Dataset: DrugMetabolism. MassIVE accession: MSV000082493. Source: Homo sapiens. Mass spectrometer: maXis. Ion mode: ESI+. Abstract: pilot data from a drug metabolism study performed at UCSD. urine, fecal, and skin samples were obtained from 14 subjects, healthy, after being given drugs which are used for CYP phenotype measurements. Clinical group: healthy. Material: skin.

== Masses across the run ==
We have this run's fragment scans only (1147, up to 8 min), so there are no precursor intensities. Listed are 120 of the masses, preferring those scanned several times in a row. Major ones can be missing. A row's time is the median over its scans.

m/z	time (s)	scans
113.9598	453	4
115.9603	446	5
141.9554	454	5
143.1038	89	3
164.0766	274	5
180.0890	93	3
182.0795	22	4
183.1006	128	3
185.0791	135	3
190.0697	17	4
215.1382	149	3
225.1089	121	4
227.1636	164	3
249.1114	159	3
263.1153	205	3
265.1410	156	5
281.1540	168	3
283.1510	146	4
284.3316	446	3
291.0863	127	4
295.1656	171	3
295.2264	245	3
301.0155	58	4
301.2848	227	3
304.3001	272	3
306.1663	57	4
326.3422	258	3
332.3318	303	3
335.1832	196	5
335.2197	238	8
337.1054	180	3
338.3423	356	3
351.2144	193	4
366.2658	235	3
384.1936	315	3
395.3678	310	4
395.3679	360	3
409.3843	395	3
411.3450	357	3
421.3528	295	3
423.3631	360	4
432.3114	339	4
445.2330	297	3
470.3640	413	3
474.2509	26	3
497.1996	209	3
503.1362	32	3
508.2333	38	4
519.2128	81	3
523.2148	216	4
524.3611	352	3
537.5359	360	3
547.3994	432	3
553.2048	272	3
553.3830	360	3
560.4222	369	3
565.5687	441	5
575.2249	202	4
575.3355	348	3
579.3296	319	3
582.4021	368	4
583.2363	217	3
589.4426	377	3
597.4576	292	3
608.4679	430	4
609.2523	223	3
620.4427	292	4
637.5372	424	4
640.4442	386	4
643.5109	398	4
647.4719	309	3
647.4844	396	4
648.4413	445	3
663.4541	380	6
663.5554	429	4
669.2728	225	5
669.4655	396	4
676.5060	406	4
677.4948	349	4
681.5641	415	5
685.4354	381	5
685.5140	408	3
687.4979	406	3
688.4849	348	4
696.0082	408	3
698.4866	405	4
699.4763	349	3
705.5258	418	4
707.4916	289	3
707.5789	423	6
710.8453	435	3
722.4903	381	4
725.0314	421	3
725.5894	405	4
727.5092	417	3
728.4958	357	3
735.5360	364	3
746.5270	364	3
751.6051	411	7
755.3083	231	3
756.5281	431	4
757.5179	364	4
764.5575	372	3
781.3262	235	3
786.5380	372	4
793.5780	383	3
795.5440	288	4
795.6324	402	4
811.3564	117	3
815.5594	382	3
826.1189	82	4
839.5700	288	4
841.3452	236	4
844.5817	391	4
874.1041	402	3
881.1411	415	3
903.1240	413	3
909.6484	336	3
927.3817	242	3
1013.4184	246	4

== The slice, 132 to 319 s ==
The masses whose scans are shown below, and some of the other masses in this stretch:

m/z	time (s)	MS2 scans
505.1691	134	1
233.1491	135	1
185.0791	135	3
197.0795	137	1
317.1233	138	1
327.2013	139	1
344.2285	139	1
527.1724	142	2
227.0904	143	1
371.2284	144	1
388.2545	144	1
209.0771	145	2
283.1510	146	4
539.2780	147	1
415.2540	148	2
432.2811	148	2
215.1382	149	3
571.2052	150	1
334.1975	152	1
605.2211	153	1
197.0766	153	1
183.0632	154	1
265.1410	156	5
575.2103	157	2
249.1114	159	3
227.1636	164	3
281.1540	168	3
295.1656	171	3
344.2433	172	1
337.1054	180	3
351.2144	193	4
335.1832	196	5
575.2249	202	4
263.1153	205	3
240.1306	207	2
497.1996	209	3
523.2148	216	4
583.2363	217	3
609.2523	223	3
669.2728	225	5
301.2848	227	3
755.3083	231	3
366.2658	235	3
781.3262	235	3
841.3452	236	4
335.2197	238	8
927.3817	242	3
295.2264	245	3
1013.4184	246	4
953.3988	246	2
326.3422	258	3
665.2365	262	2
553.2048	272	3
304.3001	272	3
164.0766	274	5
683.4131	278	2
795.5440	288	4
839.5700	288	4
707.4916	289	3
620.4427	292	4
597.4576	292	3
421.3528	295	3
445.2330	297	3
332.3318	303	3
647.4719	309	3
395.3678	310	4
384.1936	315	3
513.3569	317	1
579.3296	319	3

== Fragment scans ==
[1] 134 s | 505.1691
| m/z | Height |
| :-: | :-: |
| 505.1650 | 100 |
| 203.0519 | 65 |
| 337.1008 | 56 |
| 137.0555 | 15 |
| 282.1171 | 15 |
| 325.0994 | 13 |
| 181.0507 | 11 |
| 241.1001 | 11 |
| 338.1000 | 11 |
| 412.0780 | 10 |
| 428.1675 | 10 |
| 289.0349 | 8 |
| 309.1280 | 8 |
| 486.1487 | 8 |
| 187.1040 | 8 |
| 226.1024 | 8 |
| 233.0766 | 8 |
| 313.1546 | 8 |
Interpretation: C23H30NaO11+; most likely C23H30O11 as [M+Na]+. No structure assigned. This scan alone may not settle the call. (p = 0.74).
Possible structures for C23H30O11 [M+Na]+ (probability):
  Hovetrichoside A, COc1cc(C(CO)C(OC2OC(CO)C(O)C(O)C2O)c2ccc(O)c(OC)c2)ccc1O (0.10)
  something else (0.90)
Fragment ions:
  505.1650 C23H30NaO11+ (precursor)
  337.1008 C18H18NaO5+ (C5H12O6 lost)
  309.1280 C14H22NaO6+ (C9H8O5 lost)
  289.0349 C14H9O7+
  233.0766 C11H14NaO4+
  203.0519 C6H12NaO6+
  181.0507 C9H9O4+
  137.0555 C6H10NaO2+

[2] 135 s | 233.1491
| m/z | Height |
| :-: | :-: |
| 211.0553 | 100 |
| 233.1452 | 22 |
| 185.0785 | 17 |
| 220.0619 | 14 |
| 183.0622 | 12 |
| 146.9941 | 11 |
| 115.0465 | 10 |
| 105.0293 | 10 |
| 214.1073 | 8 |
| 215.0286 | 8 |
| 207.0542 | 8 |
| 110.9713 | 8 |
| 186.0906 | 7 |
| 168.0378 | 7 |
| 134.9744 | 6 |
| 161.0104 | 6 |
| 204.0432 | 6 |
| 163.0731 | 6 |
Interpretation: Best ion formula, uncertain: C10H21N2O4+. Another ion of the same compound would help confirm this.

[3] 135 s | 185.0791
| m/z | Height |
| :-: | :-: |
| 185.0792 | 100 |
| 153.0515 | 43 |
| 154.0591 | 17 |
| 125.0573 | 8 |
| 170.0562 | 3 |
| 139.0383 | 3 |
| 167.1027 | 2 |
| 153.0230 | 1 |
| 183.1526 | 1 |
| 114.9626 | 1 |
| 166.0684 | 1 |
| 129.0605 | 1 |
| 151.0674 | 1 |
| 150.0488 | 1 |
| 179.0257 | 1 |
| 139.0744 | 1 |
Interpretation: Ion formula C9H13O4+; adduct and structure open. This scan alone may not settle the call.

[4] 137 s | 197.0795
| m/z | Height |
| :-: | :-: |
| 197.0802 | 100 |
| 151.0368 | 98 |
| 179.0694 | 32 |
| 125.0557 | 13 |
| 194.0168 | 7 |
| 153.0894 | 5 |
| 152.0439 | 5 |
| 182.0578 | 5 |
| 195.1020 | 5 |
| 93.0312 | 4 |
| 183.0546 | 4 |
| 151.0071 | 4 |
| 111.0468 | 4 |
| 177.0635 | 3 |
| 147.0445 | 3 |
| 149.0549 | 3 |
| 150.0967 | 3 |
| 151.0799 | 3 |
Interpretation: C10H13O4+; most likely C10H12O4 as [M+H]+. No structure assigned. This scan alone may not settle the call. (p = 0.89).
Possible structures for C10H12O4 [M+H]+ (probability):
  beta-Hydroxypropiovanillone, COc1cc(C(=O)CCO)ccc1O (0.28)
  Ethyl vanillate, CCOC(=O)c1ccc(O)c(OC)c1 (0.04)
  2,4'-dihydroxy-3'-methoxypropiophenone, COc1cc(C(=O)C(C)O)ccc1O (0.03)
  something else (0.65)
Fragment ions:
  197.0802 C10H13O4+ (precursor)
  179.0694 C10H11O3+ (H2O lost)
  153.0894 C9H13O2+ (CO2 lost)
  151.0368 C8H7O3+ (C2H6O lost)

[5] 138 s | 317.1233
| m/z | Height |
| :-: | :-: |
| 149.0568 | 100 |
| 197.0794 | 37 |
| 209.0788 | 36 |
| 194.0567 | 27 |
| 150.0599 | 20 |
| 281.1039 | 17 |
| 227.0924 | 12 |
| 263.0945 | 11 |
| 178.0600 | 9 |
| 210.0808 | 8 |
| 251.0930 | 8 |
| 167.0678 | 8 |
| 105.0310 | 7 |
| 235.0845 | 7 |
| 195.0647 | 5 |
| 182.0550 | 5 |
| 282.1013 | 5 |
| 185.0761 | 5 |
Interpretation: Ion formula C14H21O8+; adduct and structure open. This scan alone may not settle the call.

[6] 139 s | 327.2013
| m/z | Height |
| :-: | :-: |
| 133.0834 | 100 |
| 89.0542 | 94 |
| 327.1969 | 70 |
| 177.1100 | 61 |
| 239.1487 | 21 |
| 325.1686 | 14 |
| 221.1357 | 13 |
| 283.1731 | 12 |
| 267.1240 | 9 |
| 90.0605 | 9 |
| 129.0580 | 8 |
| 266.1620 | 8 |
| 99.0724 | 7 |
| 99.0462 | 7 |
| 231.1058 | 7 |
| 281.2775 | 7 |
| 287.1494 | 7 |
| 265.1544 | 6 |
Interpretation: Best ion formula, uncertain: C14H31O8+.

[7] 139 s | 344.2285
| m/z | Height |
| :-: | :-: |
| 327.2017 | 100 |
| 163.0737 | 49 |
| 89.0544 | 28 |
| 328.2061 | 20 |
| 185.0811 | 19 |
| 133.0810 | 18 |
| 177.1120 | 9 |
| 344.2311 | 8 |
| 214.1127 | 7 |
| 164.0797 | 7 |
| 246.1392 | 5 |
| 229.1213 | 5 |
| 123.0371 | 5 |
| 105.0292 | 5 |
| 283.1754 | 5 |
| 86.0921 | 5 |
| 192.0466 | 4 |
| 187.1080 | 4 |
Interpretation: heptaethylene glycol, OCCOCCOCCOCCOCCOCCOCCO; C14H30O8, [M+NH4]+. No standard was run. This scan alone may not settle the call. (p = 0.90).
Possible structures for C14H30O8 [M+NH4]+ (probability):
  heptaethylene glycol, OCCOCCOCCOCCOCCOCCOCCO (0.90)
  something else (0.10)
Fragment ions:
  327.2017 C14H31O8+ (NH3 lost)
  283.1754 C12H27O7+ from *OCCOCCOCCOCCOCCOCCO
  185.0811 C9H13O4+
  177.1120 C8H17O4+ from *CCOCCOCCOCCO
  163.0737 C10H11O2+

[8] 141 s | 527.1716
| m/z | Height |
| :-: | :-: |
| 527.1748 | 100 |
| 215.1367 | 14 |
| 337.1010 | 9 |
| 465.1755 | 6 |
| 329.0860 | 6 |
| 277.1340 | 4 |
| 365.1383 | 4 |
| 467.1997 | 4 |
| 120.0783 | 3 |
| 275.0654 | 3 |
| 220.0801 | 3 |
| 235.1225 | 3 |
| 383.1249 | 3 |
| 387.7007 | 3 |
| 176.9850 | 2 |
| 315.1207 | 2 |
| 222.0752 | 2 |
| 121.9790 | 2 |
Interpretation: Best ion formula, uncertain: C22H32NaO13+. Another ion of the same compound would help confirm this.

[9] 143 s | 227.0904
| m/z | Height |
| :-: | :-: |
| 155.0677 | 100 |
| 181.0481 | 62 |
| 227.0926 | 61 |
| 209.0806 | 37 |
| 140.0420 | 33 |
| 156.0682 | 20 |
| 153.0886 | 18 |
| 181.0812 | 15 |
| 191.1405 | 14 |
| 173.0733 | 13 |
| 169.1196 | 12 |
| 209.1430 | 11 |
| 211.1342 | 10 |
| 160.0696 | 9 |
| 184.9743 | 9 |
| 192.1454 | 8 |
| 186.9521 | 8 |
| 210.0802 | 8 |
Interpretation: C11H15O5+; most likely C11H14O5 as [M+H]+. No structure assigned. Some main peaks are unassigned, so the spectrum may be mixed.

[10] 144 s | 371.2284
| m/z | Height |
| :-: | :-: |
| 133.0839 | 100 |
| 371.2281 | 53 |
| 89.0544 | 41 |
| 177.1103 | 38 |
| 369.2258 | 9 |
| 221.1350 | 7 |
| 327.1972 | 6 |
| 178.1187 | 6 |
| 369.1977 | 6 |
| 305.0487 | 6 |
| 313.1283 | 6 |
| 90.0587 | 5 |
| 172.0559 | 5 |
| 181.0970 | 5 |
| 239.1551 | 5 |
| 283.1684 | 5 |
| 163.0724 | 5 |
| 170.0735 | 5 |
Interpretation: Ion formula C16H35O9+; adduct and structure open. This scan alone may not settle the call. (p = 0.95).
Fragment ions:
  327.1972 C14H31O8+ (C2H4O lost)
  221.1350 C10H21O5+ (C6H14O4 lost)
  177.1103 C8H17O4+ (C8H18O5 lost)
  133.0839 C6H13O3+

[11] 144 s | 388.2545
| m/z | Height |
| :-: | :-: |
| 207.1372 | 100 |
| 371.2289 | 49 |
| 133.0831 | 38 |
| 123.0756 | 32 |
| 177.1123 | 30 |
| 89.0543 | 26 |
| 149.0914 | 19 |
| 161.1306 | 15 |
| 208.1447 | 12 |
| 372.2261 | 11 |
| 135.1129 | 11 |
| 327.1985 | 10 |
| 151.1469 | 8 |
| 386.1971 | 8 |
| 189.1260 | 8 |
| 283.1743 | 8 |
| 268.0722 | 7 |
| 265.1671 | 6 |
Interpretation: Likely Octaethylene glycol, OCCOCCOCCOCCOCCOCCOCCOCCO (C16H34O9, [M+NH4]+). (p = 0.80). Likely class: Organooxygen compounds.
Possible structures for C16H34O9 [M+NH4]+ (probability):
  Octaethylene glycol, OCCOCCOCCOCCOCCOCCOCCOCCO (0.80)
  something else (0.20)
Fragment ions:
  371.2289 C16H35O9+ (NH3 lost)
  327.1985 C14H31O8+ from *OCCOCCOCCOCCOCCOCCOCCO
  283.1743 C12H27O7+ from *OCCOCCOCCOCCOCCOCCO
  207.1372 C13H19O2+
  189.1260 C13H17O+
  177.1123 C8H17O4+ from *CCOCCOCCOCCO
  161.1306 C12H17+
  151.1469 C11H19+

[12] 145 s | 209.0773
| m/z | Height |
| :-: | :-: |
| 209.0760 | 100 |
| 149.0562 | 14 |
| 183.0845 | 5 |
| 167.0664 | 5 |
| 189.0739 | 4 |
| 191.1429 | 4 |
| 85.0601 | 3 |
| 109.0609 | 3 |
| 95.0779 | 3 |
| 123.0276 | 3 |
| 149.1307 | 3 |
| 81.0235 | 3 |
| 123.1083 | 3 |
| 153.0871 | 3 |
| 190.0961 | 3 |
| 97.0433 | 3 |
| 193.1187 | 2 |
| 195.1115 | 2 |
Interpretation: Precursor loses C2H2O to 167.0664, C2H4O2 to 149.0562.

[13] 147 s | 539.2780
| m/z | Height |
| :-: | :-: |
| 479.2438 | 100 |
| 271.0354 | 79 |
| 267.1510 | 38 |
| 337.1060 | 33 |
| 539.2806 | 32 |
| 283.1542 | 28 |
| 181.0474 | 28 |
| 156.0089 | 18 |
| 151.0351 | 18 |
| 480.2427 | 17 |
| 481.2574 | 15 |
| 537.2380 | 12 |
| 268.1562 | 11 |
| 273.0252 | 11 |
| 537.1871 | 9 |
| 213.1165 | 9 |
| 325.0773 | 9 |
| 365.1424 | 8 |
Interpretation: Ranked ion formulas (unconfirmed): C27H43N2O7S+, score 0.11.

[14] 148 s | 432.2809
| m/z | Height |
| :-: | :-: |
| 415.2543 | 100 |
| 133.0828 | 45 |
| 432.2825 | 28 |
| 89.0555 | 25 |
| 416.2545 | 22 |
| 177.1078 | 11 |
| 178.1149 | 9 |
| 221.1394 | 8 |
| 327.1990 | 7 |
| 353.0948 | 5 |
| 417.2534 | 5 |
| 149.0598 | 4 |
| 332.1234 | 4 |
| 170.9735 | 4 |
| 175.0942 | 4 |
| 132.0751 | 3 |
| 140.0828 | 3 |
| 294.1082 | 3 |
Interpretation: Ion formula C18H42NO10+; adduct and structure open. Another ion of the same compound would help confirm this.

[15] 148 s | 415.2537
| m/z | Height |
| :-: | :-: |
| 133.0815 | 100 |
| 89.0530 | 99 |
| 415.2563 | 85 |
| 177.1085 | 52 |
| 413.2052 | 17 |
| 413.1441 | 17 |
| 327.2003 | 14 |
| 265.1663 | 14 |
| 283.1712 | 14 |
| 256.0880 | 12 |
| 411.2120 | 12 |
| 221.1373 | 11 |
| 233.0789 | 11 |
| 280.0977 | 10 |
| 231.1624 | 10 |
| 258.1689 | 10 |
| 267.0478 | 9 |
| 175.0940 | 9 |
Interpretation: Ion formula C18H39O10+; adduct and structure open. This scan alone may not settle the call. Some main peaks are unassigned, so the spectrum may be mixed.

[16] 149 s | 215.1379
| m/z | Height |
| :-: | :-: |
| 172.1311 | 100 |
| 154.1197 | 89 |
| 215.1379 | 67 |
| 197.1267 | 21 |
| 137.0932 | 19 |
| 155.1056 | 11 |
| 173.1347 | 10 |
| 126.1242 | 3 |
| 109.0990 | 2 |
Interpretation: [M+H]+ of C10H18N2O3; a weak lead is Dethiobiotin, CC1NC(=O)NC1CCCCCC(=O)O or something close to it. (p = 0.50).
Possible structures for C10H18N2O3 [M+H]+ (probability):
  Dethiobiotin, CC1NC(=O)NC1CCCCCC(=O)O (0.39)
  2-[1-[(carbamoylamino)methyl]cyclohexyl]acetic acid, NC(=O)NCC1(CC(=O)O)CCCCC1 (0.16)
  something else (0.45)
Fragment ions:
  215.1379 C10H19N2O3+ (precursor)
  197.1267 C10H17N2O2+ (H2O lost)
  172.1311 C9H18NO2+ (HNCO lost)
  155.1056 C9H15O2+ (CH4N2O lost)
  137.0932 C4H13N2O3+ (C6H6 lost)

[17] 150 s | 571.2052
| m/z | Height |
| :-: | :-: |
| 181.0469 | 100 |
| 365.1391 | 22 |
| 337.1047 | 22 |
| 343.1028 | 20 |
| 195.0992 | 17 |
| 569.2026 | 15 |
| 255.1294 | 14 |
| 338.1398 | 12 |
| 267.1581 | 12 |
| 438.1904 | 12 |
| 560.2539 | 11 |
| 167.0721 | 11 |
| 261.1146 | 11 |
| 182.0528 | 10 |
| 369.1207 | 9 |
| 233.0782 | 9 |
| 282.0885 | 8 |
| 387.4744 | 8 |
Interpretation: C26H35O14+; most likely C26H34O14 as [M+H]+. No structure assigned. (p = 0.90). Likely class: Tannins. This scan alone may not settle the call.
Fragment ions:
  365.1391 C15H25O10+
  343.1028 C15H19O9+
  267.1581 C15H23O4+
  233.0782 C13H13O4+
  195.0992 C11H15O3+
  181.0469 C9H9O4+

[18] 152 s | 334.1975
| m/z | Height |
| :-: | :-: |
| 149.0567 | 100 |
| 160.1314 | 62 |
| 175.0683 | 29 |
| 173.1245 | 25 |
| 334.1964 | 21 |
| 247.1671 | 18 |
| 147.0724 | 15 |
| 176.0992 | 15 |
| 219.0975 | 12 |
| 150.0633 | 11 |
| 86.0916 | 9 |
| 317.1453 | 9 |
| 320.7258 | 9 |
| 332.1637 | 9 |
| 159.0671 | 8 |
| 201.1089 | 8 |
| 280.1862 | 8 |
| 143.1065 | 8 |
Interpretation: C14H28N3O6+; most likely C14H27N3O6 as [M+H]+. No structure assigned. This scan alone may not settle the call. (p = 0.92).
Possible structures for C14H27N3O6 [M+H]+ (probability):
  CCOC(=O)C(CC(C)C)NC(=O)C(CO)NC(=O)C(N)CO (in silico) (0.11)
  something else (0.89)
Fragment ions:
  334.1964 C14H28N3O6+ (precursor)
  280.1862 C11H26N3O5+ (C3H2O lost)
  219.0975 C8H15N2O5+ (C6H13NO lost)
  160.1314 C8H18NO2+ (C6H10N2O4 lost)
  149.0567 C4H9N2O4+ (C10H19NO2 lost)
  143.1065 C8H15O2+ (C6H13N3O4 lost)

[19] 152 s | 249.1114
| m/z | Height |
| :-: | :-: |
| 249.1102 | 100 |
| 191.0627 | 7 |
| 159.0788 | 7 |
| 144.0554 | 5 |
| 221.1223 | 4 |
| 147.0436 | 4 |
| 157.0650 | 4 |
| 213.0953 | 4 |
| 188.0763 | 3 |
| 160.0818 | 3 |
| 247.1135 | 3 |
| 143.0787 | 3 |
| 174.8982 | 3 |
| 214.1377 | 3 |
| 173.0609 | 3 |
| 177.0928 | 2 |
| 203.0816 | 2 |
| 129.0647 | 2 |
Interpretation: Best ion formula, uncertain: C14H17O4+.

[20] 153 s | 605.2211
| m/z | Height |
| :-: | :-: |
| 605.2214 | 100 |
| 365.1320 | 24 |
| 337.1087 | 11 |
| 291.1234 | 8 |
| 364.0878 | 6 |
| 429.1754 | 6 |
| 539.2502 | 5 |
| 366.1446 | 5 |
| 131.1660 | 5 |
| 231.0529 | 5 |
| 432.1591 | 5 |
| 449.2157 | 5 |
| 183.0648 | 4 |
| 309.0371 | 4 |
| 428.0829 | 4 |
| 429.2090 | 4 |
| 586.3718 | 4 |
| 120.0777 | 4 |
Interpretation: [M+Na]+ of C28H38O13; a weak lead is Lyoniresinol 9'-glucoside, COc1cc(C2c3c(cc(OC)c(O)c3OC)CC(CO)C2COC2OC(CO)C(O)C(O)C2O)cc(OC)c1O or something close to it. This scan alone may not settle the call. (p = 0.53).
Fragment ions:
  605.2214 C28H38NaO13+ (precursor)
  365.1320 C20H22NaO5+
  291.1234 C16H19O5+
  183.0648 C9H11O4+

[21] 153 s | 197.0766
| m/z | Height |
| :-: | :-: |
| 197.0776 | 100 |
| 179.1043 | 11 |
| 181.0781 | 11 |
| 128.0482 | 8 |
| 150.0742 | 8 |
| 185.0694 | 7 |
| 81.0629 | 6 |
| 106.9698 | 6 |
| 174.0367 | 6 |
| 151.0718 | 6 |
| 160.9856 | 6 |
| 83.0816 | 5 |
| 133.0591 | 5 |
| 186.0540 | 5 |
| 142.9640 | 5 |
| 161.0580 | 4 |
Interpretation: Ion formula C8H14NaO4+; adduct and structure open. Another ion of the same compound would help confirm this.

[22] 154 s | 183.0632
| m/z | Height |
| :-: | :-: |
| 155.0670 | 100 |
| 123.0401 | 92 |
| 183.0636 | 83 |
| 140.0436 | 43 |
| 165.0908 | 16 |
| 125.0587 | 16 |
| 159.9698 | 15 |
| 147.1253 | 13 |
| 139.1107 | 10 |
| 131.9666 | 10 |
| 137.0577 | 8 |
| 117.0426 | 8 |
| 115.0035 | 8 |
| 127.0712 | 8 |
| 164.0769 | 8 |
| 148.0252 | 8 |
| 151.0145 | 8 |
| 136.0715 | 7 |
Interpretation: Likely Syringaldehyde, COc1cc(C=O)cc(OC)c1O (C9H10O4, [M+H]+).

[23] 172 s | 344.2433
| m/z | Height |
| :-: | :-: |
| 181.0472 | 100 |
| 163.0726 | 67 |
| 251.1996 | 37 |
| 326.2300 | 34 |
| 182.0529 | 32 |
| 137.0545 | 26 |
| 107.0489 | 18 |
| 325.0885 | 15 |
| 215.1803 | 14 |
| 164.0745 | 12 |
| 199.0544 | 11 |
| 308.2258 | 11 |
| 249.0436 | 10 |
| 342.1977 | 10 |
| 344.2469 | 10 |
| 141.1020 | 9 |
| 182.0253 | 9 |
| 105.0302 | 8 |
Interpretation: Best ion formula, uncertain: C18H34NO5+. (p = 0.53).
Fragment ions:
  326.2300 C18H32NO4+ (H2O lost)
  251.1996 C16H27O2+ (C2H7NO3 lost)
  215.1803 C16H23+
  181.0472 C9H9O4+
  107.0489 C7H7O+

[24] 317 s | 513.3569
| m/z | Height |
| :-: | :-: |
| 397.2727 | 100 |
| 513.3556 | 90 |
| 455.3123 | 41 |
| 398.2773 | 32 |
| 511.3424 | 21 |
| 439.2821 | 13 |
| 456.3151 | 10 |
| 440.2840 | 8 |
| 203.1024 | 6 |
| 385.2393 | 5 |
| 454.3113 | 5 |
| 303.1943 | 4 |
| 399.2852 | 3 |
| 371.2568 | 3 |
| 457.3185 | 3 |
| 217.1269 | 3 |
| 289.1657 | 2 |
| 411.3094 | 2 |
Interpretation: Best ion formula, uncertain: C30H50NaO5+. This scan alone may not settle the call. (p = 0.75).
Fragment ions:
  513.3556 C30H50NaO5+ (precursor)
  439.2821 C26H40NaO4+ (C4H10O lost)
  397.2727 C24H38NaO3+ (C6H12O2 lost)
  203.1024 C11H16NaO2+

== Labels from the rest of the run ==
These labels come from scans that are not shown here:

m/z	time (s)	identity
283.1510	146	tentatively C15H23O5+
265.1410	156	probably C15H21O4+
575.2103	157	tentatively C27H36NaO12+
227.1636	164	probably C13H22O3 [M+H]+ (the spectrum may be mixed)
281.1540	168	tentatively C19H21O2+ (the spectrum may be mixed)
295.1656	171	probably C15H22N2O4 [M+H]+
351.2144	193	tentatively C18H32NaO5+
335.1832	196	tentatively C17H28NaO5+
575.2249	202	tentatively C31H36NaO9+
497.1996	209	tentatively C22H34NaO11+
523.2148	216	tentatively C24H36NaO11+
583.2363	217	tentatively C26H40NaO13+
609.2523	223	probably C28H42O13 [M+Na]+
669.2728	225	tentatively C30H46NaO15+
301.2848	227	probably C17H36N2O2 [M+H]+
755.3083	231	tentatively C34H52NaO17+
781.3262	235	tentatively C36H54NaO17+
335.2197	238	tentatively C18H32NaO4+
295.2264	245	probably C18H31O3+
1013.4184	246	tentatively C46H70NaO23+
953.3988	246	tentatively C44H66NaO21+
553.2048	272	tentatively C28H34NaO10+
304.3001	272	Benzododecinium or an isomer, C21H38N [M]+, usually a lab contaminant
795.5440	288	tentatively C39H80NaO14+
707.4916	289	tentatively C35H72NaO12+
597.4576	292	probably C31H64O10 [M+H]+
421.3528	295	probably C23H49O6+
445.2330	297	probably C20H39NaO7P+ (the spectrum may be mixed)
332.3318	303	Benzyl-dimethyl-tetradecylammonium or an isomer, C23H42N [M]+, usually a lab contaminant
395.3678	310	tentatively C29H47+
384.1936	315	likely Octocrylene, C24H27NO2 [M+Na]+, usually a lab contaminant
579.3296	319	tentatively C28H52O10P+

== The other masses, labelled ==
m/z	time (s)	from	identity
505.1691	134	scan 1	probably C23H30O11 [M+Na]+
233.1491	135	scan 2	tentatively C10H21N2O4+
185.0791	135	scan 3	probably C9H13O4+
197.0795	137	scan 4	probably C10H12O4 [M+H]+
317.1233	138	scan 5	probably C14H21O8+
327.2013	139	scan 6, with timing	probably [M+H]+ of the molecule that gives 344.2285 (likely heptaethylene glycol), usually a lab contaminant
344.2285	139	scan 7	likely heptaethylene glycol, C14H30O8 [M+NH4]+, usually a lab contaminant
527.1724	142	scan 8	tentatively C22H32NaO13+
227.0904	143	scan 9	probably C11H14O5 [M+H]+ (the spectrum may be mixed)
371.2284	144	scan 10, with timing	probably [M+H]+ of the molecule that gives 388.2545 (likely Octaethylene glycol), usually a lab contaminant
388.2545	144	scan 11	likely Octaethylene glycol, C16H34O9 [M+NH4]+, usually a lab contaminant
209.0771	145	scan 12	unknown
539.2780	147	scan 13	unknown
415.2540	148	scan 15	probably C18H39O10+ (the spectrum may be mixed), in a PEG-type series, so probably a contaminant
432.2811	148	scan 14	probably C18H42NO10+
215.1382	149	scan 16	tentatively Dethiobiotin or an isomer, C10H18N2O3 [M+H]+
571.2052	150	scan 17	probably C26H34O14 [M+H]+
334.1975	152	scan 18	probably C14H27N3O6 [M+H]+
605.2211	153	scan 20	tentatively Lyoniresinol 9'-glucoside or an isomer, C28H38O13 [M+Na]+
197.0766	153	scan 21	probably C8H14NaO4+
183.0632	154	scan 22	likely Syringaldehyde, C9H10O4 [M+H]+
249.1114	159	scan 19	tentatively C14H17O4+
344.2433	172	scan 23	tentatively C18H34NO5+
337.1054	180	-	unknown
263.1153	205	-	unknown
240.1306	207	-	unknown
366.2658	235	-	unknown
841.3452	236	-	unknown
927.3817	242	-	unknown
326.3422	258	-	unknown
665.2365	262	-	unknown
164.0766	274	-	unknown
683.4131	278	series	probably an ethoxylated polymer, in a series with steps of C2H4O
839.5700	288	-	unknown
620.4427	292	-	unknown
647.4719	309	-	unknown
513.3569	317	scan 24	tentatively C30H50NaO5+

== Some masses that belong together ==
- At 139 s, 2 masses probably come from one molecule, likely heptaethylene glycol (C14H30O8), usually a lab contaminant: 344.2285 [M+NH4]+ and 327.2013 [M+H]+.
- At 144 s, 2 masses probably come from one molecule, likely Octaethylene glycol (C16H34O9), usually a lab contaminant: 388.2545 [M+NH4]+ and 371.2284 [M+H]+.